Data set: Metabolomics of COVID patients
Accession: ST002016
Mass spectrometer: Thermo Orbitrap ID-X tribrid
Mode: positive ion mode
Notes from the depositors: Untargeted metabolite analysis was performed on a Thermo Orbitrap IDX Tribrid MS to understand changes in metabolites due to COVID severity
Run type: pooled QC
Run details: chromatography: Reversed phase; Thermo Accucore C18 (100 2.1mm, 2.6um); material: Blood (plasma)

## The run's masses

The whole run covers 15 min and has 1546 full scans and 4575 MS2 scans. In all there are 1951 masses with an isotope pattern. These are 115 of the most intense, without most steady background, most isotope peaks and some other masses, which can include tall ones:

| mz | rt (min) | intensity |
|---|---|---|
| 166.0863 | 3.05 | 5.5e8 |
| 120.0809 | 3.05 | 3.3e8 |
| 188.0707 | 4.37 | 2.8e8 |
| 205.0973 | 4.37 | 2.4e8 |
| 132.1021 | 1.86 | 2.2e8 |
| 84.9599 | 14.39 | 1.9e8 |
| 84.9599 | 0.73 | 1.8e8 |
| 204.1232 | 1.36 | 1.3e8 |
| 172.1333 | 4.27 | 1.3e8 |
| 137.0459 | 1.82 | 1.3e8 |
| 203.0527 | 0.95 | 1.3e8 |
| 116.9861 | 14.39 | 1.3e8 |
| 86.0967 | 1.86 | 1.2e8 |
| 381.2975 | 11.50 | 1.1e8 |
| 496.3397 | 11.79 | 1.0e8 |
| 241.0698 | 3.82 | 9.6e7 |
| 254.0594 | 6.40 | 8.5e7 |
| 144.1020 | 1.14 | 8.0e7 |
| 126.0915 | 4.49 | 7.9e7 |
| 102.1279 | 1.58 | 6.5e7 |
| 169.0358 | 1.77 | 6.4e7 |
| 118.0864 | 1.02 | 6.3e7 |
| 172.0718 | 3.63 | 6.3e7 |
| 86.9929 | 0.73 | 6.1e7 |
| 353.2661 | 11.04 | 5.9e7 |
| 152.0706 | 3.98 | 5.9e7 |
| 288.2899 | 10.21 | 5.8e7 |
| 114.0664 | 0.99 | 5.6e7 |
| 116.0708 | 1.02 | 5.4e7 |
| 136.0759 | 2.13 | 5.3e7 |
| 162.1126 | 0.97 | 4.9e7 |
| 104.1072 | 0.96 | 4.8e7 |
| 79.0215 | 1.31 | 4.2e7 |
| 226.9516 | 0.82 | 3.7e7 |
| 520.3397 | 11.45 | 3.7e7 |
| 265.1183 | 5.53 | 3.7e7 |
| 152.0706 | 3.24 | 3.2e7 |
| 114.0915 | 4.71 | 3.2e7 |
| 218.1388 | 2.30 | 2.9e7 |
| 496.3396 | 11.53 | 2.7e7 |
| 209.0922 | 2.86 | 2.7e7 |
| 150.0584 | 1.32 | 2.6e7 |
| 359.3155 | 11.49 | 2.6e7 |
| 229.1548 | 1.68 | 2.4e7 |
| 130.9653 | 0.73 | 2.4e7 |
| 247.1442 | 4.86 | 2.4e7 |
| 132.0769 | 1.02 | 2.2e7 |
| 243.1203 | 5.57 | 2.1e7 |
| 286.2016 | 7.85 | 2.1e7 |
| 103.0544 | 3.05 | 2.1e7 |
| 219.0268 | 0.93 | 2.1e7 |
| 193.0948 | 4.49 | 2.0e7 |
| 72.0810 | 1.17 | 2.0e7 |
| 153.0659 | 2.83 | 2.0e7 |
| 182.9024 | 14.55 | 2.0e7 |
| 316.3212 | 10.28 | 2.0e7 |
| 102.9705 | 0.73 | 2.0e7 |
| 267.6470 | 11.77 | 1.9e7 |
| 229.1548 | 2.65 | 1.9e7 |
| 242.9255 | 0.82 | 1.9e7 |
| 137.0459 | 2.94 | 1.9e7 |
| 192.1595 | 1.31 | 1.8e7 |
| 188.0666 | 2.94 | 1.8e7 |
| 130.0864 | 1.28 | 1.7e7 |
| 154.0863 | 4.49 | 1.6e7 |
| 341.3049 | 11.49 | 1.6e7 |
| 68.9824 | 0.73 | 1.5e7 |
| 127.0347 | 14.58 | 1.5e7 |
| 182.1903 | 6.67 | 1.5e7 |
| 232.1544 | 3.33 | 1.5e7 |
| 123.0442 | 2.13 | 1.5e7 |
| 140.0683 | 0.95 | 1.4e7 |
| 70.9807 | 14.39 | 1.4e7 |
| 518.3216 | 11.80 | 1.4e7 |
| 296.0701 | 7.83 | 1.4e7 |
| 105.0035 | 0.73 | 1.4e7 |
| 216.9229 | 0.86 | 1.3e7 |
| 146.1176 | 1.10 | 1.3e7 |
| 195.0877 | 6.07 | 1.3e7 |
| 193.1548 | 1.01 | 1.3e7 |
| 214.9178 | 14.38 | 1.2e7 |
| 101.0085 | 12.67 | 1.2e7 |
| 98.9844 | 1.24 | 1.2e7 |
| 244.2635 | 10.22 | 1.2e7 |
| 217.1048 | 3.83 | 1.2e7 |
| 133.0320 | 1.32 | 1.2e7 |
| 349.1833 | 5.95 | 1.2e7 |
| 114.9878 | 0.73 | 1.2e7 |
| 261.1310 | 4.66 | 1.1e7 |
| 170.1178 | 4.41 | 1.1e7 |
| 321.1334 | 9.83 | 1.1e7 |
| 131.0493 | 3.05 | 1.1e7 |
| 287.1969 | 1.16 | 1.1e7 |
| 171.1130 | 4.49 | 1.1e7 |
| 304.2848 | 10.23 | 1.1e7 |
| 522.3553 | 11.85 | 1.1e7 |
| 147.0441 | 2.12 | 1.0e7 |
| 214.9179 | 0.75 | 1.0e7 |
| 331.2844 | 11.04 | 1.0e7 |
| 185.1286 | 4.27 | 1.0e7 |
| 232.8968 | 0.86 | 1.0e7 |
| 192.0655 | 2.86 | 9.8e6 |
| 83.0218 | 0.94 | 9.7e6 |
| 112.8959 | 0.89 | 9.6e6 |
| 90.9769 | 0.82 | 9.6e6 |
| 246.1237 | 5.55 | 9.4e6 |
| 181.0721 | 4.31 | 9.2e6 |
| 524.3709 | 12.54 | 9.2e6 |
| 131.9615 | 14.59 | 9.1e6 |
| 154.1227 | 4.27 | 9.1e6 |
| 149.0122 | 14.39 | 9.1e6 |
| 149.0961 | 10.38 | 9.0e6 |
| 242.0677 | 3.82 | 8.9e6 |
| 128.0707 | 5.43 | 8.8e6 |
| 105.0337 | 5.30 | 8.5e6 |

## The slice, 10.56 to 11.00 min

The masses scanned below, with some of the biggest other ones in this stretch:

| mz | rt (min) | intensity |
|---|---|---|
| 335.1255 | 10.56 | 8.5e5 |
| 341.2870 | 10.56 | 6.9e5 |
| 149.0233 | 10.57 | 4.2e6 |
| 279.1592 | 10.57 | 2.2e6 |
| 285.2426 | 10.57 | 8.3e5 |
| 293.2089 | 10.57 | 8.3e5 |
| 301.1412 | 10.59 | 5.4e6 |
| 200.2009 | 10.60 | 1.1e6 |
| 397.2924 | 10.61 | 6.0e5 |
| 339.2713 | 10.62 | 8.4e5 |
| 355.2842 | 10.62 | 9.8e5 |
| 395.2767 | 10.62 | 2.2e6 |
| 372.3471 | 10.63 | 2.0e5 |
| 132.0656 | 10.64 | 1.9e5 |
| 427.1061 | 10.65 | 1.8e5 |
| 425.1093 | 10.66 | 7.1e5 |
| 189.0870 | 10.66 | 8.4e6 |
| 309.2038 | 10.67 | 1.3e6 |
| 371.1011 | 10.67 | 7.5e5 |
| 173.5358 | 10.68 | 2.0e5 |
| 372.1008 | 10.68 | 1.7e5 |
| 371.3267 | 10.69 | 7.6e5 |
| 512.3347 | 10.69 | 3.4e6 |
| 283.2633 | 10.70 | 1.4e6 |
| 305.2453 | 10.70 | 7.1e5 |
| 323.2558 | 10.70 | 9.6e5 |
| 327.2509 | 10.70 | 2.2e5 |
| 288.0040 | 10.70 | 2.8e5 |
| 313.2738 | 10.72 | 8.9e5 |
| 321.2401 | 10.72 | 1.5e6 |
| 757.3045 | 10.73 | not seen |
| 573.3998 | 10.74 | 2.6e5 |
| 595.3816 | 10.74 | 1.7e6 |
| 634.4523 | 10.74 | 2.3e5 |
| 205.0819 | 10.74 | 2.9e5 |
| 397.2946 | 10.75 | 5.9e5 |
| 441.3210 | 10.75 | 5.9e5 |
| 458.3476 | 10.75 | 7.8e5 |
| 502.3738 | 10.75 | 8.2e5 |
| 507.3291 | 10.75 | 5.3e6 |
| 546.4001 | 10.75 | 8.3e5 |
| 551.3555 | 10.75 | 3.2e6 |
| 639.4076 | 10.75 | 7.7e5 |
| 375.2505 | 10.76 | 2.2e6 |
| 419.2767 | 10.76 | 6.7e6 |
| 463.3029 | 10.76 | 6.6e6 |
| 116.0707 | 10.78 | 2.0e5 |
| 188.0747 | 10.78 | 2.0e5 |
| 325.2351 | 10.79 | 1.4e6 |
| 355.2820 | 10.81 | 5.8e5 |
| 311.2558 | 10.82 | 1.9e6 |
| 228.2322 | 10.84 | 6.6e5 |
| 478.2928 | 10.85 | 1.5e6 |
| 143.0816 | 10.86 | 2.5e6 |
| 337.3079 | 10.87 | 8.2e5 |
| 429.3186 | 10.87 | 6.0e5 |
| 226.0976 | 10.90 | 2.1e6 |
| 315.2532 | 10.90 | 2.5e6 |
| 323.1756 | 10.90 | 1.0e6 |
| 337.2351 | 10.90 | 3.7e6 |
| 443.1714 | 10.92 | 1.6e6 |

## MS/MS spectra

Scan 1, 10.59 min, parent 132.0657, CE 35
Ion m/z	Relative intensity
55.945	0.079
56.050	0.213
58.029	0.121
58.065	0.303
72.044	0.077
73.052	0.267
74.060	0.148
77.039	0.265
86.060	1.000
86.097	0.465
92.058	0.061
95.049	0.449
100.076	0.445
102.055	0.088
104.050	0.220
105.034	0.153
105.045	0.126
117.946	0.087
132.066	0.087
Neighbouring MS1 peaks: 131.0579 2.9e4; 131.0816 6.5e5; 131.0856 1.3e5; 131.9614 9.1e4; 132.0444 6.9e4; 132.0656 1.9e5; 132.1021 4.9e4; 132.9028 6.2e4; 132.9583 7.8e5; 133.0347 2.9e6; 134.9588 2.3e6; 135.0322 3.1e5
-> C5H10NO3+; most likely C5H9NO3 as [M+H]+. No structure assigned. The spectrum may be mixed.

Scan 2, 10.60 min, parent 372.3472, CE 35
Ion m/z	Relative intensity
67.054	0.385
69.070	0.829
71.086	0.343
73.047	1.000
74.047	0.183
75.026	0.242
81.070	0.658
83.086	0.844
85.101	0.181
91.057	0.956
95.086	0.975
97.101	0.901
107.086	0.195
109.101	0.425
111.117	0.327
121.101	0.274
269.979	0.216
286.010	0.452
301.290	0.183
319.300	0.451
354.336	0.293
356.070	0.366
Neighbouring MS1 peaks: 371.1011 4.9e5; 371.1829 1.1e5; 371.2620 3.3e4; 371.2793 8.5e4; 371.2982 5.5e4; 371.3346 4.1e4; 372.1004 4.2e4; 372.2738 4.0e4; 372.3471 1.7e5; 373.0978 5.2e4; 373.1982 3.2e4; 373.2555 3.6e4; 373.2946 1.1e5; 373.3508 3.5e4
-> Tentative composition C22H46NO3+. This spectrum alone may not be enough to confirm it.
Peaks:
354.336 C22H44NO2+
319.300 C22H39O+
301.290 C22H37+
121.101 C9H13+
111.117 C8H15+
109.101 C8H13+
107.086 C8H11+
97.101 C7H13+
95.086 C7H11+
85.101 C6H13+
83.086 C6H11+
81.070 C6H9+
71.086 C5H11+
69.070 C5H9+
67.054 C5H7+

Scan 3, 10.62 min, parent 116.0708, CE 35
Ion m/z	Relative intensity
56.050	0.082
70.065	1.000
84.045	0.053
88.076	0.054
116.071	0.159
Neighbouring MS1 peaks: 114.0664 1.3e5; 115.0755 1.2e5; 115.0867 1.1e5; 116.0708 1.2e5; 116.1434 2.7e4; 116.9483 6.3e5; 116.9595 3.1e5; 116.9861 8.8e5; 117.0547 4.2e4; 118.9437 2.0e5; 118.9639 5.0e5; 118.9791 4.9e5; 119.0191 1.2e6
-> The ion is C5H10NO2+. Class: Carboxylic acids and derivatives.
Peaks:
116.071 C5H10NO2+ (precursor)
88.076 C4H10NO+
84.045 C4H6NO+
70.065 C4H8N+
56.050 C3H6N+

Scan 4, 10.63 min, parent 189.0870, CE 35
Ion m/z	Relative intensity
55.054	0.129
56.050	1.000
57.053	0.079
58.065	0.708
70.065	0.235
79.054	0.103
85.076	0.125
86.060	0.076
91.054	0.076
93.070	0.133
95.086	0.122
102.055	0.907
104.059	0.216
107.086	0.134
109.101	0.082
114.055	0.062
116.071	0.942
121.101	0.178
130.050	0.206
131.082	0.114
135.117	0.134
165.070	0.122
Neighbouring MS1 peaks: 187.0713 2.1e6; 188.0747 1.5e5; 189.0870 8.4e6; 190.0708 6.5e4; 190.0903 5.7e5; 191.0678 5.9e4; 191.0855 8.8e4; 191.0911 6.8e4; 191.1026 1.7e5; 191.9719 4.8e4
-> The ion is C7H13N2O4+.
Peaks:
131.082 C5H11N2O2+
130.050 C5H8NO3+
116.071 C5H10NO2+
114.055 C5H8NO2+
102.055 C4H8NO2+
86.060 C4H8NO+
85.076 C4H9N2+
79.054 C6H7+
70.065 C4H8N+
58.065 C3H8N+
56.050 C3H6N+
55.054 C4H7+

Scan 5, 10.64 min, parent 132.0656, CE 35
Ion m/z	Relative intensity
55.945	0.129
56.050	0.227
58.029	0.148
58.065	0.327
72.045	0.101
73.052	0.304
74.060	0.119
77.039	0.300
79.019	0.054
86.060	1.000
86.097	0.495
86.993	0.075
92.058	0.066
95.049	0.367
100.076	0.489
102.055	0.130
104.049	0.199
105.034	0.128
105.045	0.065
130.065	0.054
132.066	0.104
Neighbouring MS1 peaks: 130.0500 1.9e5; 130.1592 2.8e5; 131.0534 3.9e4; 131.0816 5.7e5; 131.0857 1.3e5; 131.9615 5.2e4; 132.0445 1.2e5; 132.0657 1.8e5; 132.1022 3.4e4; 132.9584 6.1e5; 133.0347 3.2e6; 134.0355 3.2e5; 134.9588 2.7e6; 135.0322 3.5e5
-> The ion is C5H10NO3+. Class: Carboxylic acids and derivatives. Possibly formed in the source.
Peaks:
132.066 C5H10NO3+ (precursor)
102.055 C4H8NO2+
86.060 C4H8NO+
74.060 C3H8NO+
72.045 C3H6NO+
58.065 C3H8N+
58.029 C2H4NO+
56.050 C3H6N+

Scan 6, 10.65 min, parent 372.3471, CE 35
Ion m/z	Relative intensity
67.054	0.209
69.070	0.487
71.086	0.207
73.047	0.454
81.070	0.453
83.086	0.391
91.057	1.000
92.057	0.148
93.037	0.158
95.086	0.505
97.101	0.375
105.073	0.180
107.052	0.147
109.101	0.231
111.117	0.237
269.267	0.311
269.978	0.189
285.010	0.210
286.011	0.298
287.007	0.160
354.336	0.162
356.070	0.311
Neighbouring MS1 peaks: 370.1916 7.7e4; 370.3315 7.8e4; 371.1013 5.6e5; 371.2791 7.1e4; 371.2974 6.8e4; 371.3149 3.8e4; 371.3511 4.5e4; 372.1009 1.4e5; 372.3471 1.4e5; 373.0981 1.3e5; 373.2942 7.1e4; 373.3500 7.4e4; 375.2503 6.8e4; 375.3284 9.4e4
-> Tentative composition C22H46NO3+. This spectrum alone may not be enough to confirm it.
Peaks:
354.336 C22H44NO2+
111.117 C8H15+
109.101 C8H13+
97.101 C7H13+
95.086 C7H11+
83.086 C6H11+
81.070 C6H9+
71.086 C5H11+
69.070 C5H9+
67.054 C5H7+

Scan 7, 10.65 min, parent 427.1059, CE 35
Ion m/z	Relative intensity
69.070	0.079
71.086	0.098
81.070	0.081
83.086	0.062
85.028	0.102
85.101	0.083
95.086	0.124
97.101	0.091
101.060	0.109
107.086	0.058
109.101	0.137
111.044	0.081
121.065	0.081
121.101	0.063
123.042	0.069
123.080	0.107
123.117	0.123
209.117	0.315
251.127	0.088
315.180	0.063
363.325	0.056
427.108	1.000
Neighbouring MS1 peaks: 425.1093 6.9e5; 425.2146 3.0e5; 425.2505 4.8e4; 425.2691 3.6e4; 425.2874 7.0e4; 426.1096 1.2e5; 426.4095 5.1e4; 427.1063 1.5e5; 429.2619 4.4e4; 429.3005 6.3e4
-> Candidate ion formulas, none certain: C19H23O9S+, score 0.88. Under C19H23O9S+: assigned ions: 251.127 C14H19O4+, 209.117 C12H17O3+, 123.117 C9H15+, 123.080 C8H11O+, 121.101 C9H13+, 121.065 C8H9O+, 111.044 C6H7O2+, 109.101 C8H13+, 107.086 C8H11+, 101.060 C5H9O2+, 97.101 C7H13+, 95.086 C7H11+, 85.101 C6H13+, 85.028 C4H5O2+, 83.086 C6H11+, 81.070 C6H9+, 71.086 C5H11+, 69.070 C5H9+.

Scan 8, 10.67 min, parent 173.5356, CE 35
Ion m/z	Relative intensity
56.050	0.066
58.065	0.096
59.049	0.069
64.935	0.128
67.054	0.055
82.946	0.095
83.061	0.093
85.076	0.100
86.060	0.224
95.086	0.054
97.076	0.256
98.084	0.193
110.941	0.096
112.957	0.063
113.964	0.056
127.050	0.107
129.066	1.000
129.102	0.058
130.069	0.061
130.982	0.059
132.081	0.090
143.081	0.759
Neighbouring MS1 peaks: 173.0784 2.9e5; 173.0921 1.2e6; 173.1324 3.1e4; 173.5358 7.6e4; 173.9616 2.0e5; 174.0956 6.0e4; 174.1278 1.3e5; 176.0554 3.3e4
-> Unknown. The spectrum may be mixed.

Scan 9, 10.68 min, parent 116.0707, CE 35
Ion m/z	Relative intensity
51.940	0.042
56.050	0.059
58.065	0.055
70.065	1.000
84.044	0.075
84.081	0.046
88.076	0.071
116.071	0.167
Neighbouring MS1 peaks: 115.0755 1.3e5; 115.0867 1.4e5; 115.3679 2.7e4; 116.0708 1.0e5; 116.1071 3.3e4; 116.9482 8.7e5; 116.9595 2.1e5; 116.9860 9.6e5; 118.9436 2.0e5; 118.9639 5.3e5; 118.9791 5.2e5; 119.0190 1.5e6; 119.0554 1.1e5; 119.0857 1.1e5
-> The ion is C5H10NO2+.
Peaks:
116.071 C5H10NO2+ (precursor)
88.076 C4H10NO+
84.044 C4H6NO+
70.065 C4H8N+
58.065 C3H8N+
56.050 C3H6N+

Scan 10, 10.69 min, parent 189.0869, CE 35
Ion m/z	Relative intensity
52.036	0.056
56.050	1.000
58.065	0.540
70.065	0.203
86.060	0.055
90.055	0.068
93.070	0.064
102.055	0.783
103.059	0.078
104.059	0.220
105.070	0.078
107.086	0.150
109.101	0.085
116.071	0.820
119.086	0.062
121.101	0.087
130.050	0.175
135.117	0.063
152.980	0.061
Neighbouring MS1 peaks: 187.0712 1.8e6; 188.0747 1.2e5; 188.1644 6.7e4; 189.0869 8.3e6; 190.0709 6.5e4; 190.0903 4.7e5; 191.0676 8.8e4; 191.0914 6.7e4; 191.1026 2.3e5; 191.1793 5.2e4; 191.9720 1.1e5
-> The ion is C7H13N2O4+.
Peaks:
130.050 C5H8NO3+
116.071 C5H10NO2+
102.055 C4H8NO2+
90.055 C3H8NO2+
86.060 C4H8NO+
70.065 C4H8N+
58.065 C3H8N+
56.050 C3H6N+

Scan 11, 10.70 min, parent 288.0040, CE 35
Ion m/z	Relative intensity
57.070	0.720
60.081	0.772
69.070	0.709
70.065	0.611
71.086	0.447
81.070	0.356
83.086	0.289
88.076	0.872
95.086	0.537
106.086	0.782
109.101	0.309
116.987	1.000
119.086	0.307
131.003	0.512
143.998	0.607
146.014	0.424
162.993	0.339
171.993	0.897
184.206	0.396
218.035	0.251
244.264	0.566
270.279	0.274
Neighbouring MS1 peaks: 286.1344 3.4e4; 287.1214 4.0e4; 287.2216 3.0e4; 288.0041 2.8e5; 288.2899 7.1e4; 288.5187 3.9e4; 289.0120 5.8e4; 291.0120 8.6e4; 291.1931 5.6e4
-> Fragments with one fitting formula: 83.086 C6H11+, 81.070 C6H9+, 71.086 C5H11+, 70.065 C4H8N+, 69.070 C5H9+, 60.081 C3H10N+, 57.070 C4H9+. Commonly read as 70.065 (proline immonium), though other structures fit.

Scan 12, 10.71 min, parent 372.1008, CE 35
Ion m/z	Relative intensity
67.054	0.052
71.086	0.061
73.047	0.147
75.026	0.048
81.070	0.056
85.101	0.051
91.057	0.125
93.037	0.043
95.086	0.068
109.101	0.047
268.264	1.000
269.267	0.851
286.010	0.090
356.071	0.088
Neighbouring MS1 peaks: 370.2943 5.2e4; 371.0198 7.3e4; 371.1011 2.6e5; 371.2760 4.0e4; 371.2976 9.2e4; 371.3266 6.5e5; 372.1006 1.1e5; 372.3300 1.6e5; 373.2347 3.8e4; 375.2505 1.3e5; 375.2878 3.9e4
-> Fragments with one fitting formula: 95.086 C7H11+, 85.101 C6H13+, 81.070 C6H9+, 71.086 C5H11+, 67.054 C5H7+. The spectrum may be mixed.

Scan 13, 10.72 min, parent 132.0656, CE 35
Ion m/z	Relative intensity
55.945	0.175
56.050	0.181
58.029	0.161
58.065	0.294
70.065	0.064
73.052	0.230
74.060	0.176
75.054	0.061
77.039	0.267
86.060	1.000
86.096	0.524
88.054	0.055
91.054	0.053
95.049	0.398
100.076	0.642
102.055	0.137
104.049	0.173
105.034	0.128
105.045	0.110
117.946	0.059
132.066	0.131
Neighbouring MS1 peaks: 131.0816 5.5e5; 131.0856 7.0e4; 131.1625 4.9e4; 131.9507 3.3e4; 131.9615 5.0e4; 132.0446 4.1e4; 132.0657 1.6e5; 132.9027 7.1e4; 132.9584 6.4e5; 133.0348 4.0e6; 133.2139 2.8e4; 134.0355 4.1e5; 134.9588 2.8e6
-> The ion is C5H10NO3+. Possibly formed in the source.

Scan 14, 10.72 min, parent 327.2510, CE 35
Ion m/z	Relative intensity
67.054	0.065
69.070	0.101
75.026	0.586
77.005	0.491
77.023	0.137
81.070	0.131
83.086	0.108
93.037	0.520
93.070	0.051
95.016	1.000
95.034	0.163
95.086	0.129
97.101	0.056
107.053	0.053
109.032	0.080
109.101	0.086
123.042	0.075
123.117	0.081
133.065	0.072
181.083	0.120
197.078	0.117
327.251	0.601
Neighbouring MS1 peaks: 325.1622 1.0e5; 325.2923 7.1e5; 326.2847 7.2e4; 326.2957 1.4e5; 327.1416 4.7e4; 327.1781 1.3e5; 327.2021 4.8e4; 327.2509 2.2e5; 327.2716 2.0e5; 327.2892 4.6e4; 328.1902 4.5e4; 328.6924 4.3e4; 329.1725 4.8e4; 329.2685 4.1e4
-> Tentative composition C17H36NaO4+. Possibly formed in the source. Some main peaks are unassigned, so the spectrum may be mixed. The spectrum may be mixed.

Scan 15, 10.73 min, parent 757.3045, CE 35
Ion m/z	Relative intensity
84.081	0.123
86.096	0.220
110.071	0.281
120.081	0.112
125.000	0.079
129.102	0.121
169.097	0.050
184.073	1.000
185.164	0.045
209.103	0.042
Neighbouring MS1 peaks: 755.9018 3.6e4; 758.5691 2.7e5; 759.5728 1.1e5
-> Fragments with one fitting formula: 169.097 C8H13N2O2+, 129.102 C6H13N2O+, 120.081 C8H10N+, 110.071 C5H8N3+, 86.096 C5H12N+, 84.081 C5H10N+. Commonly read as 110.071 (histidine immonium), though other structures fit.

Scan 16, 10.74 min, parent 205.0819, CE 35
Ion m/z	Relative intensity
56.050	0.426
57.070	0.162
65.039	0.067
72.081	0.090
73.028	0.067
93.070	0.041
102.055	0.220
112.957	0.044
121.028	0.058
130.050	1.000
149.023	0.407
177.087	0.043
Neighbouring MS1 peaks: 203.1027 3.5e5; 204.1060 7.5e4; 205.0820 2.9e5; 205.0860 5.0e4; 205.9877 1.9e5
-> C7H13N2O5+; most likely C7H12N2O5 as [M+H]+. No structure assigned.
Candidates for C7H12N2O5 [M+H]+, with the chance of each:
O=CN(CCNCC(=O)O)CC(=O)O (in silico): 18%
glycyl-glutamate, NCC(=O)NC(CCC(=O)O)C(=O)O: 4%
something else: 78%
Peaks:
177.087 C6H13N2O4+
130.050 C5H8NO3+
102.055 C4H8NO2+
73.028 C3H5O2+
72.081 C4H10N+
65.039 C5H5+
57.070 C4H9+
56.050 C3H6N+

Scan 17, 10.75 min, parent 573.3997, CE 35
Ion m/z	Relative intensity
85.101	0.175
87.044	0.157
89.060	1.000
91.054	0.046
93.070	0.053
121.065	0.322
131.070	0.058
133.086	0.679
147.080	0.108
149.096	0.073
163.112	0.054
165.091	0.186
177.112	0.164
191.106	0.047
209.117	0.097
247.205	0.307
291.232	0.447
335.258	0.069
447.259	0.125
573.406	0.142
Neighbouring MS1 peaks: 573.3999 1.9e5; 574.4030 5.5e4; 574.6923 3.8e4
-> Tentatively CCCCCCCCCc1ccc(OCCOCCOCCOCCOCCOCCOCCOCCO)cc1 or a related isomer (C31H56O9, [M+H]+). Class: Phenol ethers.
Candidates for C31H56O9 [M+H]+, with the chance of each:
CCCCCCCCCc1ccc(OCCOCCOCCOCCOCCOCCOCCOCCO)cc1: 25%
CCCCCCC(C)(C)c1ccc(OCCOCCOCCOCCOCCOCCOCCOCCO)cc1: 6%
CCC(C)CCC(CC)c1ccc(OCCOCCOCCOCCOCCOCCOCCOCCO)cc1: 3%
something else: 66%
Peaks:
573.406 C31H57O9+ (precursor)
447.259 C22H39O9+
335.258 C21H35O3+
291.232 C19H31O2+
247.205 C17H27O+
209.117 C12H17O3+
191.106 C12H15O2+
165.091 C10H13O2+
163.112 C11H15O+
149.096 C10H13O+
147.080 C10H11O+
131.070 C6H11O3+
121.065 C8H9O+
93.070 C7H9+
91.054 C7H7+
87.044 C4H7O2+
85.101 C6H13+

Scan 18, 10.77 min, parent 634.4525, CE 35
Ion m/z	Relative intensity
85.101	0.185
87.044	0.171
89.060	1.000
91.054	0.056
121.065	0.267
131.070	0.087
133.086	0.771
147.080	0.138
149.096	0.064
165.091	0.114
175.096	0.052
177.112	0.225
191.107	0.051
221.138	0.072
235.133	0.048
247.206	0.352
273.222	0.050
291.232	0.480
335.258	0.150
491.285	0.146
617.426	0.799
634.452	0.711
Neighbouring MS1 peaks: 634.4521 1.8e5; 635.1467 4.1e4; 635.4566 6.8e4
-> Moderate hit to Nonoxynol-9, CCCCCCCCCc1ccc(OCCOCCOCCOCCOCCOCCOCCOCCOCCO)cc1; C33H60O10 as [M+NH4]+. The formula is firmer than the structure. Class: Benzenoids / Phenol ethers.
Peaks:
634.452 C33H64NO10+ (precursor)
617.426 C33H61O10+
491.285 C24H43O10+
335.258 C21H35O3+
291.232 C19H31O2+
273.222 C19H29O+
247.206 C17H27O+
221.138 C10H21O5+
191.107 C12H15O2+
177.112 C8H17O4+
175.096 C8H15O4+
165.091 C10H13O2+
149.096 C10H13O+
147.080 C10H11O+
133.086 C6H13O3+
131.070 C6H11O3+
121.065 C8H9O+
91.054 C7H7+
89.060 C4H9O2+
87.044 C4H7O2+
85.101 C6H13+

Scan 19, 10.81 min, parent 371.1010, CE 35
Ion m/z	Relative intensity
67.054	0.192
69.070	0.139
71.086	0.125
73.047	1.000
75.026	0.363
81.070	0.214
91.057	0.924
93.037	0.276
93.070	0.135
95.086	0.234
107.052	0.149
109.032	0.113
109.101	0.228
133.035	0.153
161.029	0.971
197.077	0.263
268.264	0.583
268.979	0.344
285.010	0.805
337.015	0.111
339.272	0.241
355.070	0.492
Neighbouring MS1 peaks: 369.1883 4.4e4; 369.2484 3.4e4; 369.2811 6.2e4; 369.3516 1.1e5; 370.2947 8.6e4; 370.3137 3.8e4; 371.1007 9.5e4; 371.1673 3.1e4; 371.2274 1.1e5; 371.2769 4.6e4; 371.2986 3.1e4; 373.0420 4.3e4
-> Fragments with one fitting formula: 109.101 C8H13+, 95.086 C7H11+, 93.070 C7H9+, 81.070 C6H9+, 71.086 C5H11+, 69.070 C5H9+, 67.054 C5H7+. The spectrum may be mixed.

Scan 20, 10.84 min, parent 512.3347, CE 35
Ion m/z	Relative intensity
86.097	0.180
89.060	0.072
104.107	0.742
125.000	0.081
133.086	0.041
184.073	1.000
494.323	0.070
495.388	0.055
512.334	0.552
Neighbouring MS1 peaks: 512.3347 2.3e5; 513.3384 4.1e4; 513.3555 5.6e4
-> A weak lead: LPC 16:0;O, C24H50NO8P, [M+H]+.
Peaks:
512.334 C24H51NO8P+ (precursor)
494.323 C24H49NO7P+
184.073 C5H15NO4P+
133.086 C6H13O3+
125.000 C2H6O4P+
104.107 C5H14NO+
89.060 C4H9O2+
86.097 C5H12N+

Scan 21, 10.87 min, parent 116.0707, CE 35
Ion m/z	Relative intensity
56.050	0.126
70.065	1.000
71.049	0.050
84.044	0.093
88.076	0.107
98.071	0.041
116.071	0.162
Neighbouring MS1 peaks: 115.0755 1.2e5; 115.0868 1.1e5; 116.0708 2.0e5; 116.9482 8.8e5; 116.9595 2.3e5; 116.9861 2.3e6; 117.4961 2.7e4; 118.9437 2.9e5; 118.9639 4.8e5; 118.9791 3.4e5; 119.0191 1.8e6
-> The ion is C5H10NO2+. Class: Carboxylic acids and derivatives.
Peaks:
116.071 C5H10NO2+ (precursor)
88.076 C4H10NO+
84.044 C4H6NO+
71.049 C4H7O+
70.065 C4H8N+
56.050 C3H6N+

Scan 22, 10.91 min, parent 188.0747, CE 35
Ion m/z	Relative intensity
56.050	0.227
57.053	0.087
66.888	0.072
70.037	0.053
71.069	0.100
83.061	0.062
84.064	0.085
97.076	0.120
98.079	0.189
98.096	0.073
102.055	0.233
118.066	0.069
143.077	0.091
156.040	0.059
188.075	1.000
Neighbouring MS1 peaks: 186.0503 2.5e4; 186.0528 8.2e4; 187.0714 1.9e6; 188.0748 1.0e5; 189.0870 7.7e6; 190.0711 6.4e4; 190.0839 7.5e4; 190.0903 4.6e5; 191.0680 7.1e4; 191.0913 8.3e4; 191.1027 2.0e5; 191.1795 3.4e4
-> The ion is C7H11N2O4+. The selected precursor is its M+1 isotope peak.

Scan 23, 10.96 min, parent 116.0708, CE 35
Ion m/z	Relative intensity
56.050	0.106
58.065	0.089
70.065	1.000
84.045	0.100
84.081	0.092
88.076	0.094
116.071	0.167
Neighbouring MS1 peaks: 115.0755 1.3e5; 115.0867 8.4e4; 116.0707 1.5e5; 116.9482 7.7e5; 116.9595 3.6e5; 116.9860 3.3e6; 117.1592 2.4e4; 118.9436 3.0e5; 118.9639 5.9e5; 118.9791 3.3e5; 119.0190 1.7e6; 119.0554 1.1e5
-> The ion is C5H10NO2+. Class: Carboxylic acids and derivatives.
Peaks:
116.071 C5H10NO2+ (precursor)
88.076 C4H10NO+
84.045 C4H6NO+
70.065 C4H8N+
58.065 C3H8N+
56.050 C3H6N+

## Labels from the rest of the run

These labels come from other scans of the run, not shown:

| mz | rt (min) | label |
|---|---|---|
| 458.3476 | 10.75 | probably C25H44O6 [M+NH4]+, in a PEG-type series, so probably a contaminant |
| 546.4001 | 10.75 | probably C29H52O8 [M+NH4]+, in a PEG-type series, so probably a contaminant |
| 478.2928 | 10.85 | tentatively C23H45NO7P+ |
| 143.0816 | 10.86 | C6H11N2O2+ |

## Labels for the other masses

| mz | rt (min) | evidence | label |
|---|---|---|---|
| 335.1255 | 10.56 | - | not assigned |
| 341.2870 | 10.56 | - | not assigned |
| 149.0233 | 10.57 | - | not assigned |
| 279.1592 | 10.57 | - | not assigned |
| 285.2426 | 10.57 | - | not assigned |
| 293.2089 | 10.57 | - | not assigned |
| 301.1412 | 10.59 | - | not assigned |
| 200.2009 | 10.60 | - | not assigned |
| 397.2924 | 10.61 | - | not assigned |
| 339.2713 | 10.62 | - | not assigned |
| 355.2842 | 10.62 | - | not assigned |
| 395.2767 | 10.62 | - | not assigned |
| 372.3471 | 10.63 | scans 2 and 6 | tentatively C22H46NO3+ |
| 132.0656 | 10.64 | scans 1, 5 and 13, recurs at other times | probably C5H9NO3 [M+H]+ (the spectrum may be mixed) (perhaps background, or a peak's tail) |
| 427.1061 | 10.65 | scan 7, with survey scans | probably an isotope peak of 425.1093 |
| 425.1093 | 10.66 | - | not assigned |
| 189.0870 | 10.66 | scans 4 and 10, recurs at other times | C7H13N2O4+ (perhaps background, or a peak's tail) |
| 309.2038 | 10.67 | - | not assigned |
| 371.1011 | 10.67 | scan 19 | not assigned |
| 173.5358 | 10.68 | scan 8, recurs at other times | not assigned (perhaps background, or a peak's tail) |
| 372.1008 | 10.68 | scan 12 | not assigned |
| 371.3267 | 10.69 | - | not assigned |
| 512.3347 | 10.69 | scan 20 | tentatively LPC 16:0;O, C24H50NO8P [M+H]+ |
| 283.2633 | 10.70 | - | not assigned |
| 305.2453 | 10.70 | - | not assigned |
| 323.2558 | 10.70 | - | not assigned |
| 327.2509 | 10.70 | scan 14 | tentatively C17H36NaO4+ (the spectrum may be mixed) |
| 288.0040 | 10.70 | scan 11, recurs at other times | not assigned (perhaps background, or a peak's tail) |
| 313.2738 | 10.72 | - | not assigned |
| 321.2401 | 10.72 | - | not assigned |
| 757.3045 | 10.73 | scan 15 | not assigned |
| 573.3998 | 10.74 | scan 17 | tentatively CCCCCCCCCc1ccc(OCCOCCOCCOCCOCCOCCOCCOCCO)cc1 or an isomer, C31H56O9 [M+H]+, usually a lab contaminant |
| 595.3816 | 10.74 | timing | probably [M+Na]+ of the molecule that gives 573.3998 (tentatively CCCCCCCCCc1ccc(OCCOCCOCCOCCOCCOCCOCCOCCO)cc1 or an isomer), usually a lab contaminant |
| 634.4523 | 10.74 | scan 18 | tentatively Nonoxynol-9 or an isomer, C33H60O10 [M+NH4]+, usually a lab contaminant |
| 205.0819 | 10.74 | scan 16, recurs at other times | probably C7H12N2O5 [M+H]+ (perhaps background, or a peak's tail) |
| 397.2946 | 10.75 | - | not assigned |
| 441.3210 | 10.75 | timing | probably [M+H]+ of the molecule that gives 458.3476 (C25H44O6), in a PEG-type series, so probably a contaminant |
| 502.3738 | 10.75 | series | likely an ethoxylated polymer, in a series with steps of C2H4O |
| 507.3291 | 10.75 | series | likely an ethoxylated polymer, in a series with steps of C2H4O |
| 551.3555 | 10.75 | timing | probably [M+Na]+ of the molecule that gives 546.4001 (C29H52O8), in a PEG-type series, so probably a contaminant |
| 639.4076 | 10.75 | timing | probably [M+Na]+ of the molecule that gives 634.4523 (tentatively Nonoxynol-9 or an isomer), usually a lab contaminant |
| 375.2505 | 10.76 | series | likely an ethoxylated polymer, in a series with steps of C2H4O |
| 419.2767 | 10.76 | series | likely an ethoxylated polymer, in a series with steps of C2H4O |
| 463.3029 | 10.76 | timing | probably [M+Na]+ of the molecule that gives 458.3476 (C25H44O6), in a PEG-type series, so probably a contaminant |
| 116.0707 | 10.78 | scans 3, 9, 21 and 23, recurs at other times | C5H10NO2+ (perhaps background, or a peak's tail) |
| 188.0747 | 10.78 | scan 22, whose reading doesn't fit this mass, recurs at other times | not assigned (perhaps background, or a peak's tail) |
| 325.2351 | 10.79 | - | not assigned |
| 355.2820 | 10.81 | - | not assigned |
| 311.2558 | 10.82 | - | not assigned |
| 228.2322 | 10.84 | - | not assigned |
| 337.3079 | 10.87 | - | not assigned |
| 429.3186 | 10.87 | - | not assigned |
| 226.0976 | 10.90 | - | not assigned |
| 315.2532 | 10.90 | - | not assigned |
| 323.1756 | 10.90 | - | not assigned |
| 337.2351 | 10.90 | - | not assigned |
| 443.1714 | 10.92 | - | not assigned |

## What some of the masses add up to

- At 10.74 min, 2 masses probably come from one molecule, tentatively CCCCCCCCCc1ccc(OCCOCCOCCOCCOCCOCCOCCOCCO)cc1 or an isomer (C31H56O9), usually a lab contaminant: 573.3998 [M+H]+ and 595.3816 [M+Na]+.
- At 10.74 min, 2 masses probably come from one molecule, tentatively Nonoxynol-9 or an isomer (C33H60O10), usually a lab contaminant: 634.4523 [M+NH4]+ and 639.4076 [M+Na]+.
- At 10.75 min, 2 masses probably come from one molecule, C29H52O8, in a PEG-type series, so probably a contaminant: 546.4001 [M+NH4]+ and 551.3555 [M+Na]+.
- At 10.75 min, 3 masses probably come from one molecule, C25H44O6, in a PEG-type series, so probably a contaminant: 458.3476 [M+NH4]+, 441.3210 [M+H]+ and 463.3029 [M+Na]+.